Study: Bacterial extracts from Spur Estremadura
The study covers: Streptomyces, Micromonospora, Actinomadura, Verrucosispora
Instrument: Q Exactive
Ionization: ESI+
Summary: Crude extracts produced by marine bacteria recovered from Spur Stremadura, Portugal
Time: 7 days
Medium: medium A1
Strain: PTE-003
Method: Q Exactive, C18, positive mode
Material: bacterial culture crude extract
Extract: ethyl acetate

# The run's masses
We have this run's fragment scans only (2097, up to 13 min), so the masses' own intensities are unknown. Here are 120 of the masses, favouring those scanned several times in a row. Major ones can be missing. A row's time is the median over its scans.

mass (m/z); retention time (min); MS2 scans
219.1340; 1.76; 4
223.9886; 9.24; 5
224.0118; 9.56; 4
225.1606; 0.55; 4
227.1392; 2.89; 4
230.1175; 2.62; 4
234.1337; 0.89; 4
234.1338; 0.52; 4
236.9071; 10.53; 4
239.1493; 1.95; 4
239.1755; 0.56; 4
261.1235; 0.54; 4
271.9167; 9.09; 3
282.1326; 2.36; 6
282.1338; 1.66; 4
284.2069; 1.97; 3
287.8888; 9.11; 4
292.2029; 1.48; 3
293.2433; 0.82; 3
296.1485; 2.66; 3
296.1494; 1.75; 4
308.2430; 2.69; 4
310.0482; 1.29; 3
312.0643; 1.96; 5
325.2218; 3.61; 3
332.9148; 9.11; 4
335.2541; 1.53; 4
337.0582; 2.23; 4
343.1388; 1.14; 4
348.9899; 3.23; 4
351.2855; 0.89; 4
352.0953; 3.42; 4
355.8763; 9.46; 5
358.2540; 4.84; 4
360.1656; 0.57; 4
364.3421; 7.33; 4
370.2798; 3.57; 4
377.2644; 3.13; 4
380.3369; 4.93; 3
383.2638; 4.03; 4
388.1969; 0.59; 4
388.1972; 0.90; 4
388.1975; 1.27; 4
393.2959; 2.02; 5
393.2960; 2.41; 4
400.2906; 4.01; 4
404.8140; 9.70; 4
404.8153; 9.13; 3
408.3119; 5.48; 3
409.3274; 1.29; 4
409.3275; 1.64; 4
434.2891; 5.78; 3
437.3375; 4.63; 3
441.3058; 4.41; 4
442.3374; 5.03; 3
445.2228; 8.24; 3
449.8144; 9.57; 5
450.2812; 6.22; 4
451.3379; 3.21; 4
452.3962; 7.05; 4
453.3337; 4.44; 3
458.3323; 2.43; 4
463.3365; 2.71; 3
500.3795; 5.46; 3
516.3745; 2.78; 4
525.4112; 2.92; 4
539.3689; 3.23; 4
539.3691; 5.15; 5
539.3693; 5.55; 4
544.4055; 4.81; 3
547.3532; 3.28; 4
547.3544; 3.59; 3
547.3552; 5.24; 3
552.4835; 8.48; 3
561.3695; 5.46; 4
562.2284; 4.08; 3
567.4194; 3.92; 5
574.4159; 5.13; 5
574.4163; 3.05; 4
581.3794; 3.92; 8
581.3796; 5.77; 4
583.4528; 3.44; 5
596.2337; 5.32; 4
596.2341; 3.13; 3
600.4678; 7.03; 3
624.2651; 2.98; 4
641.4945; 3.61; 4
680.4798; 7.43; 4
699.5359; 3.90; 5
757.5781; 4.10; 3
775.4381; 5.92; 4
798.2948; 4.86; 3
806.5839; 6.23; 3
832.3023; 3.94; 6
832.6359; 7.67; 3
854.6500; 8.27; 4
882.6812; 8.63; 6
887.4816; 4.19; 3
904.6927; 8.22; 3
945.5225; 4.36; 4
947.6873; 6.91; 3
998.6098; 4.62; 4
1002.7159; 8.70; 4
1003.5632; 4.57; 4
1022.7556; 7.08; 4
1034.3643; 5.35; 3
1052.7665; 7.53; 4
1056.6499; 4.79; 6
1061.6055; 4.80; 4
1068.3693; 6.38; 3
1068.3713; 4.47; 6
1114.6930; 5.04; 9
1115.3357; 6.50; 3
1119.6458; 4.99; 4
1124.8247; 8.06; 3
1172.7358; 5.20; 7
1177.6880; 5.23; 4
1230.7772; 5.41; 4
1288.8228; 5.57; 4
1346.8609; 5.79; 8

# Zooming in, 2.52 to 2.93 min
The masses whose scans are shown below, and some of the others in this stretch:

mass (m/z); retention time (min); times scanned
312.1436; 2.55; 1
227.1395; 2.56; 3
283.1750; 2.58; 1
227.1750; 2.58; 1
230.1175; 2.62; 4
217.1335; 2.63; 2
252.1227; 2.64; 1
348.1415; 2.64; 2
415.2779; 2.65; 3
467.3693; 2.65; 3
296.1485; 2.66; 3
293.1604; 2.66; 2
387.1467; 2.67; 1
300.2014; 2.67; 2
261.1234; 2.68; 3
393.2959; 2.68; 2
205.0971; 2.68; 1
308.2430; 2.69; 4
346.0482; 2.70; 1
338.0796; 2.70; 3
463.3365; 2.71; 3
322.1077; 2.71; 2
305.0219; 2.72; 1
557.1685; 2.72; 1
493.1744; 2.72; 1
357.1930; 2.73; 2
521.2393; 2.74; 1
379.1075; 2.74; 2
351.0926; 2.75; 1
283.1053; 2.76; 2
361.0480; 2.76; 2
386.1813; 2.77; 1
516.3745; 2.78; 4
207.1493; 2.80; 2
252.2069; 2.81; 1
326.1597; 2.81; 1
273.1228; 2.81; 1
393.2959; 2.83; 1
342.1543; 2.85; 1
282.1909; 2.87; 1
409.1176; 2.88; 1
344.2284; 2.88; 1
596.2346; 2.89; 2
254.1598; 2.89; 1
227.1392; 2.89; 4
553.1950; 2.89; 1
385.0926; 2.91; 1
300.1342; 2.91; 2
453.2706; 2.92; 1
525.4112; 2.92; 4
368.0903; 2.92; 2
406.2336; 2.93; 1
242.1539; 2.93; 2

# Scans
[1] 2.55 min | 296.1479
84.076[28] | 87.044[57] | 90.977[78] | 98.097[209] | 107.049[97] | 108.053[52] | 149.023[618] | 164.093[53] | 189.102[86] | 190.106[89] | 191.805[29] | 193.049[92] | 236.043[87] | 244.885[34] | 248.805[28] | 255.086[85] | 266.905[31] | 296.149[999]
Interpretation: Small ions: 98.097 C6H12N+, 87.044 C4H7O2+. Ranked ion formulas (unconfirmed): C15H22NO5+, score 0.15.

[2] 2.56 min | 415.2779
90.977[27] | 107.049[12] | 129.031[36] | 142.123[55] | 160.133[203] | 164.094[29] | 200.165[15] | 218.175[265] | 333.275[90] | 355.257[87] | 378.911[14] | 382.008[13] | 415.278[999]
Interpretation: Tentative composition C19H40N2NaO6+.
Peaks: m/z 107.049 C7H7O+; m/z 142.123 C8H16NO+; m/z 160.133 C8H18NO2+; m/z 164.094 C9H12N2O+•; m/z 200.165 C11H22NO2+; m/z 218.175 C11H24NO3+; m/z 333.275 C17H37N2O4+ (loss of C2H3NaO2); m/z 355.257 C17H36N2NaO4+ (loss of C2H4O2); m/z 415.278 precursor

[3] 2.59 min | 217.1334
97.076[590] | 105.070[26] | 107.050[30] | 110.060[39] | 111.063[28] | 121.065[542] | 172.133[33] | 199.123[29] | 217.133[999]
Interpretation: The ion is C13H17N2O+.
Peaks: m/z 97.076 C5H9N2+; m/z 105.070 C8H9+; m/z 107.050 C7H7O+; m/z 110.060 C6H8NO+; m/z 121.065 C8H9O+ (loss of C5H8N2); m/z 199.123 C13H15N2+ (loss of H2O); m/z 217.133 precursor

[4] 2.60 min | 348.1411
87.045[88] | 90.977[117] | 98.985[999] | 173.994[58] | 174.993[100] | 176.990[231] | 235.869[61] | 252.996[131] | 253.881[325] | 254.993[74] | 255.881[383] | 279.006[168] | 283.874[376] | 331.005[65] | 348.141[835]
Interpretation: Tentative composition C16H23NNaO6+. This ion alone may not settle the call.

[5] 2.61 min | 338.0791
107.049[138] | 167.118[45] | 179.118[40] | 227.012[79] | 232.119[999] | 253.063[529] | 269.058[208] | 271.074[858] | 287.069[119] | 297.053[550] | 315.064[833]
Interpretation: Probably not a sample metabolite as such: iron adduct ion, FeC13H20N3O4+. This scan alone may not settle the call.

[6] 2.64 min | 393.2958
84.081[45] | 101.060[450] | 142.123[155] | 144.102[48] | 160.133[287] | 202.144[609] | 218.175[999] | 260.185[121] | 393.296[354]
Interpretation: Ranked ion formulas (unconfirmed): C19H41N2O6+, score 0.73. Assuming C19H41N2O6+: fragment formulas: 260.185 C13H26NO4+, 218.175 C11H24NO3+, 202.144 C10H20NO3+, 160.133 C8H18NO2+, 144.102 C7H14NO2+, 142.123 C8H16NO+, 101.060 C5H9O2+, 84.081 C5H10N+.

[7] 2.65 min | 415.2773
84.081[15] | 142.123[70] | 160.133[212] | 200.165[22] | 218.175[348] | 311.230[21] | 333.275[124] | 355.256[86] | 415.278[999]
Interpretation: Tentative composition C19H40N2NaO6+.
Peaks: m/z 84.081 C5H10N+; m/z 142.123 C8H16NO+; m/z 160.133 C8H18NO2+; m/z 200.165 C11H22NO2+; m/z 218.175 C11H24NO3+; m/z 311.230 C15H32N2NaO3+; m/z 333.275 C17H37N2O4+ (loss of C2H3NaO2); m/z 355.256 C17H36N2NaO4+ (loss of C2H4O2); m/z 415.278 precursor

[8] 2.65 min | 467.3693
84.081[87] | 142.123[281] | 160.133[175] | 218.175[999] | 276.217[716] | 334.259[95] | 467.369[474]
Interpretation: Tentative composition C23H51N2O7+.
Peaks: m/z 84.081 C5H10N+; m/z 142.123 C8H16NO+; m/z 160.133 C8H18NO2+; m/z 218.175 C11H24NO3+; m/z 276.217 C14H30NO4+; m/z 334.259 C17H36NO5+; m/z 467.369 precursor

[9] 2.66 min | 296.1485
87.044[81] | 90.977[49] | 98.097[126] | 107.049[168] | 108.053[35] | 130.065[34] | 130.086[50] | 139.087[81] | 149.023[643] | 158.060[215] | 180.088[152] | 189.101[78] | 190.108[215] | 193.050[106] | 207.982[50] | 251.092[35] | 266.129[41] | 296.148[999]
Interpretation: Tentative composition C15H22NO5+.
Peaks: m/z 87.044 C4H7O2+; m/z 98.097 C6H12N+; m/z 107.049 C7H7O+; m/z 130.065 C9H8N+; m/z 130.086 C6H12NO2+; m/z 149.023 C8H5O3+; m/z 158.060 C10H8NO+; m/z 180.088 C6H14NO5+; m/z 190.108 C8H16NO4+; m/z 193.050 C10H9O4+; m/z 251.092 C13H15O5+ (loss of C2H7N); m/z 296.148 precursor

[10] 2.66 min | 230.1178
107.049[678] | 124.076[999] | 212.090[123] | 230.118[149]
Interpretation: The ion is C14H16NO2+.
Peaks: m/z 107.049 C7H7O+; m/z 124.076 C7H10NO+; m/z 230.118 precursor

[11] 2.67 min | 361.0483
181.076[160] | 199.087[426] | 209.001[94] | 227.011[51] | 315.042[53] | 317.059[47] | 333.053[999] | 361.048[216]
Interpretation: Neutral losses: CO to 333.053. Ranked ion formulas (unconfirmed): C16H13N2O6S+, score 0.87. The first would be C16H12N2O6S as [M+H]+. Assuming C16H13N2O6S+: fragment formulas: 333.053 C15H13N2O5S+, 317.059 C15H13N2O4S+, 315.042 C15H11N2O4S+, 209.001 C8H5N2O3S+, 199.087 C12H11N2O+, 181.076 C12H9N2+.

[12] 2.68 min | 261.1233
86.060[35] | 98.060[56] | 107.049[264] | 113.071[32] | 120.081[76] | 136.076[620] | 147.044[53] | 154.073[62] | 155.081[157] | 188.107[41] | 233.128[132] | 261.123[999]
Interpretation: C14H16N2O3, [M+H]+: cyclo(tyrosyl-prolyl) or an isomer (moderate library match). O=C1C(Cc2ccc(O)cc2)N=C(O)C2CCCN12. Belongs to Carboxylic acids and derivatives.
Peaks: m/z 98.060 C5H8NO+; m/z 107.049 C7H7O+; m/z 113.071 C5H9N2O+; m/z 136.076 C8H10NO+; m/z 147.044 C9H7O2+; m/z 154.073 C7H10N2O2+•; m/z 155.081 C7H11N2O2+; m/z 188.107 C12H14NO+ (loss of C2H3NO2); m/z 233.128 C13H17N2O2+ (loss of CO); m/z 261.123 precursor

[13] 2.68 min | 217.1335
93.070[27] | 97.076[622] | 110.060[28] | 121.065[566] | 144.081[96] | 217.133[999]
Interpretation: The ion is C13H17N2O+.
Peaks: m/z 93.070 C7H9+; m/z 97.076 C5H9N2+; m/z 110.060 C6H8NO+; m/z 121.065 C8H9O+ (loss of C5H8N2); m/z 144.081 C10H10N+ (loss of C3H7NO); m/z 217.133 precursor

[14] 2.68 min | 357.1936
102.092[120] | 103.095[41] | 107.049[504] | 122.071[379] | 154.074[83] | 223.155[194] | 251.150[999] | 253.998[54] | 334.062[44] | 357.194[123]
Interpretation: Ranked ion formulas (unconfirmed): C19H25N4O3+, score 0.09.

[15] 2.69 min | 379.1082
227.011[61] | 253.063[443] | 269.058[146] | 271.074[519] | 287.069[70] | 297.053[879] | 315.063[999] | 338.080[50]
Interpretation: Probably not a sample metabolite as such: iron adduct ion, FeC17H25NO5+.

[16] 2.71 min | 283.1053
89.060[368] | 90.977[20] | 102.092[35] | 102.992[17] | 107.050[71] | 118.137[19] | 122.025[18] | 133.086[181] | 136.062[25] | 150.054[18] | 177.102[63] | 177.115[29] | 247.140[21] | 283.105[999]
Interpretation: Appears at about the same time as scan 12, and the two masses fit one molecule, C14H16N2O3, as [M+H]+ there and [M+Na]+ here. So this ion is probably C14H16N2NaO3+.
Ranked candidates for C14H16N2O3 [M+Na]+: cyclo(tyrosyl-prolyl), O=C1NC(Cc2ccc(O)cc2)C(=O)N2CCCC12 0.30; other 0.70
Peaks: m/z 102.092 C5H12NO+; m/z 107.050 C7H7O+; m/z 122.025 C6H4NO2+; m/z 177.102 C10H13N2O+; m/z 283.105 precursor

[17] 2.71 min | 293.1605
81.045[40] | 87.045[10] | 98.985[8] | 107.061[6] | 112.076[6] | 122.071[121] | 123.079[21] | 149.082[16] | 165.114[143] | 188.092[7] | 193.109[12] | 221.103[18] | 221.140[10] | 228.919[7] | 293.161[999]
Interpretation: Ranked ion formulas (unconfirmed): C14H21N4O3+, score 0.62. The first would be C14H20N4O3 as [M+H]+. Assuming C14H21N4O3+: fragments: 221.103 C10H13N4O2+, 193.109 C9H13N4O+, 165.114 C8H13N4+, 149.082 C7H9N4+, 122.071 C6H8N3+, 112.076 C6H10NO+, 107.061 C6H7N2+, 87.045 C4H7O2+, 81.045 C4H5N2+.

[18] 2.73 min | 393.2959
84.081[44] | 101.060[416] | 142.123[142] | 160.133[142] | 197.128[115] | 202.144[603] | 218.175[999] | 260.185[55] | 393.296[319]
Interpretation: Ranked ion formulas (unconfirmed): C19H41N2O6+, score 0.73. Assuming C19H41N2O6+: assigned product ions: 260.185 C13H26NO4+, 218.175 C11H24NO3+, 202.144 C10H20NO3+, 197.128 C10H17N2O2+, 160.133 C8H18NO2+, 142.123 C8H16NO+, 101.060 C5H9O2+, 84.081 C5H10N+.

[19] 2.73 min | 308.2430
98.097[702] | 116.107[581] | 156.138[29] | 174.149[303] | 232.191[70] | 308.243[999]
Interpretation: Ion C15H34NO5+, likely [M+H]+ of C15H33NO5; structure open. Likely class: Organooxygen compounds.
Peaks: m/z 98.097 C6H12N+; m/z 116.107 C6H14NO+; m/z 156.138 C9H18NO+; m/z 174.149 C9H20NO2+; m/z 232.191 C12H26NO3+ (loss of C3H8O2); m/z 308.243 precursor

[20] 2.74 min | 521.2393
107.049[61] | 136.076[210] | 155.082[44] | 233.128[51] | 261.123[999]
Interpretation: Appears at about the same time as scan 12, and the two masses fit one molecule, C14H16N2O3, as [M+H]+ there and [2M+H]+ here. The ion is then C28H33N4O6+.
Peaks: m/z 107.049 C7H7O+; m/z 136.076 C8H10NO+; m/z 155.082 C7H11N2O2+; m/z 233.128 C13H17N2O2+; m/z 261.123 C14H17N2O3+

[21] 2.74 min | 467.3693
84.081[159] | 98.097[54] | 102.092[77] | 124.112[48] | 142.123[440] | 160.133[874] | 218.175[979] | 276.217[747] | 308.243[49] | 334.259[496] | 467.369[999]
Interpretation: Small ions: 98.097 C6H12N+, 84.081 C5H10N+. Possible markers: 84.081 (lysine or pipecolate immonium).

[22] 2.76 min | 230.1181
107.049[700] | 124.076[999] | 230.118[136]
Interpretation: The ion is C14H16NO2+.
Peaks: m/z 107.049 C7H7O+; m/z 124.076 C7H10NO+; m/z 230.118 precursor

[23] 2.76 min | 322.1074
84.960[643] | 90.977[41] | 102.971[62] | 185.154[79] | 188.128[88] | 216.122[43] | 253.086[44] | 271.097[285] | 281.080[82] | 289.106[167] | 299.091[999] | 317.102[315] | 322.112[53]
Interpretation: Probably not a sample metabolite as such: calcium adduct ion, CaC13H20N3O4+.

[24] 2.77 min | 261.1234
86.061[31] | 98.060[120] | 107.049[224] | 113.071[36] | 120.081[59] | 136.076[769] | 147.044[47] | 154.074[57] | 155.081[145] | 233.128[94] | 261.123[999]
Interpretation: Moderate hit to cyclo(tyrosyl-prolyl), O=C1C(Cc2ccc(O)cc2)N=C(O)C2CCCN12; C14H16N2O3 as [M+H]+. The formula is firmer than the structure. Class: Organic acids and derivatives > Carboxylic acids and derivatives.
Peaks: m/z 98.060 C5H8NO+; m/z 107.049 C7H7O+; m/z 113.071 C5H9N2O+; m/z 136.076 C8H10NO+; m/z 147.044 C9H7O2+; m/z 155.081 C7H11N2O2+; m/z 233.128 C13H17N2O2+ (loss of CO); m/z 261.123 precursor

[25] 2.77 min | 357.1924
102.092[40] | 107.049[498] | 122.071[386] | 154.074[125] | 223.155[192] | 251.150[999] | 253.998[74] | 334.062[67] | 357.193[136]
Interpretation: Ranked ion formulas (unconfirmed): C19H25N4O3+, score 0.44.

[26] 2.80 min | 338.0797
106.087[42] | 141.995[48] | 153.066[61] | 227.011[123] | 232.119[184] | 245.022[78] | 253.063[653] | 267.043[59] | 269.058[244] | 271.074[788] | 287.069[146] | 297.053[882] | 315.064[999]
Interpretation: Probably not a sample metabolite as such: iron adduct ion, FeC13H20N3O4+. This scan alone may not settle the call.

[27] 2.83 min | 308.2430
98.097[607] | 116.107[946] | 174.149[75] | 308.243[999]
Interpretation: Ion C15H34NO5+, likely [M+H]+ of C15H33NO5; structure open. Likely class: Organooxygen compounds.
Peaks: m/z 98.097 C6H12N+; m/z 116.107 C6H14NO+; m/z 174.149 C9H20NO2+; m/z 308.243 precursor

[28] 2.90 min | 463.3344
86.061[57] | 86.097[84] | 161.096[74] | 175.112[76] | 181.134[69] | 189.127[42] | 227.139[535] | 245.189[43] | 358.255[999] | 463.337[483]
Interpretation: Small ions: 86.097 C5H12N+, 86.061 C4H8NO+.

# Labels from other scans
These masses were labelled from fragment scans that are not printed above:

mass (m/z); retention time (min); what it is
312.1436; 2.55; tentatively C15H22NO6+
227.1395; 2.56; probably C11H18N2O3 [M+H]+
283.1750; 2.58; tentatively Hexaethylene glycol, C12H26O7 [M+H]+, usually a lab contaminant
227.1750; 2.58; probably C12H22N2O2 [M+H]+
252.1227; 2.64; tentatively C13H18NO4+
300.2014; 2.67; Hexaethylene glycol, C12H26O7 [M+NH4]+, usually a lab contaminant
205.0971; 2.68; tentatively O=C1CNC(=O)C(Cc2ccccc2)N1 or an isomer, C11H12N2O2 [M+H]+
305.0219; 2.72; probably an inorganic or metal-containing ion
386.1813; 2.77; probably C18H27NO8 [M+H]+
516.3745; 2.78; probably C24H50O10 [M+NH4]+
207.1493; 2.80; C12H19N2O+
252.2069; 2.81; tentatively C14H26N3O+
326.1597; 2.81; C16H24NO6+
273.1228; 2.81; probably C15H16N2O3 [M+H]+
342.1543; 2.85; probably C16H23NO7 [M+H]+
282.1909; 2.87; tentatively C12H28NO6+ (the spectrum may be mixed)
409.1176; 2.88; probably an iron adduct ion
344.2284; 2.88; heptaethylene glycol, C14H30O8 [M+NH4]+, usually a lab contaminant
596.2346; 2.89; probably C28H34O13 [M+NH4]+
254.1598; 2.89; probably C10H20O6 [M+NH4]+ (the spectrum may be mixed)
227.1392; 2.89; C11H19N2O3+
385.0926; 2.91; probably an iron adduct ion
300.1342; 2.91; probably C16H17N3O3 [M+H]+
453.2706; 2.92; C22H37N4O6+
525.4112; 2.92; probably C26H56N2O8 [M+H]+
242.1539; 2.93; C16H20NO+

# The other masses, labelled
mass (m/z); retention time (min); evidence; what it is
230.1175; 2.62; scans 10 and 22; C14H16NO2+
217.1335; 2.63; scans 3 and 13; C13H17N2O+
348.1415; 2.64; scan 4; tentatively C16H23NNaO6+
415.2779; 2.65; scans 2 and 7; tentatively C19H40N2NaO6+
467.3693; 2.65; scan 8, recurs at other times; tentatively C23H51N2O7+ (perhaps background, or a peak's tail)
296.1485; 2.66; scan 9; tentatively C15H22NO5+
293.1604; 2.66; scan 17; unlabelled
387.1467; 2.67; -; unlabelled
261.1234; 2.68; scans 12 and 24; tentatively cyclo(tyrosyl-prolyl) or an isomer, C14H16N2O3 [M+H]+
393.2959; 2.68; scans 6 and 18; unlabelled
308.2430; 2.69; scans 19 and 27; probably C15H33NO5 [M+H]+
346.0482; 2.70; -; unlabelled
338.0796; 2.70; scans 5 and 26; probably an iron adduct ion
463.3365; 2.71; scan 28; unlabelled
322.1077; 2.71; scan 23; probably a calcium adduct ion
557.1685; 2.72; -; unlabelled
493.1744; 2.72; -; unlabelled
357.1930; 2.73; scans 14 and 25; unlabelled
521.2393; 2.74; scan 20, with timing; probably [2M+H]+ of the molecule that gives 261.1234 (tentatively cyclo(tyrosyl-prolyl) or an isomer)
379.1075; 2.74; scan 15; probably an iron adduct ion
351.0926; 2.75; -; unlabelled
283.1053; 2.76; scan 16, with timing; probably [M+Na]+ of the molecule that gives 261.1234 (tentatively cyclo(tyrosyl-prolyl) or an isomer)
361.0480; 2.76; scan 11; unlabelled
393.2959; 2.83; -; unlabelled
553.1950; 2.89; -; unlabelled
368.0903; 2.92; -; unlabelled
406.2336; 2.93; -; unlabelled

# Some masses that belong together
- At 2.68 min, 3 masses probably come from one molecule, tentatively cyclo(tyrosyl-prolyl) or an isomer (C14H16N2O3): 261.1234 [M+H]+, 283.1053 [M+Na]+ and 521.2393 [2M+H]+.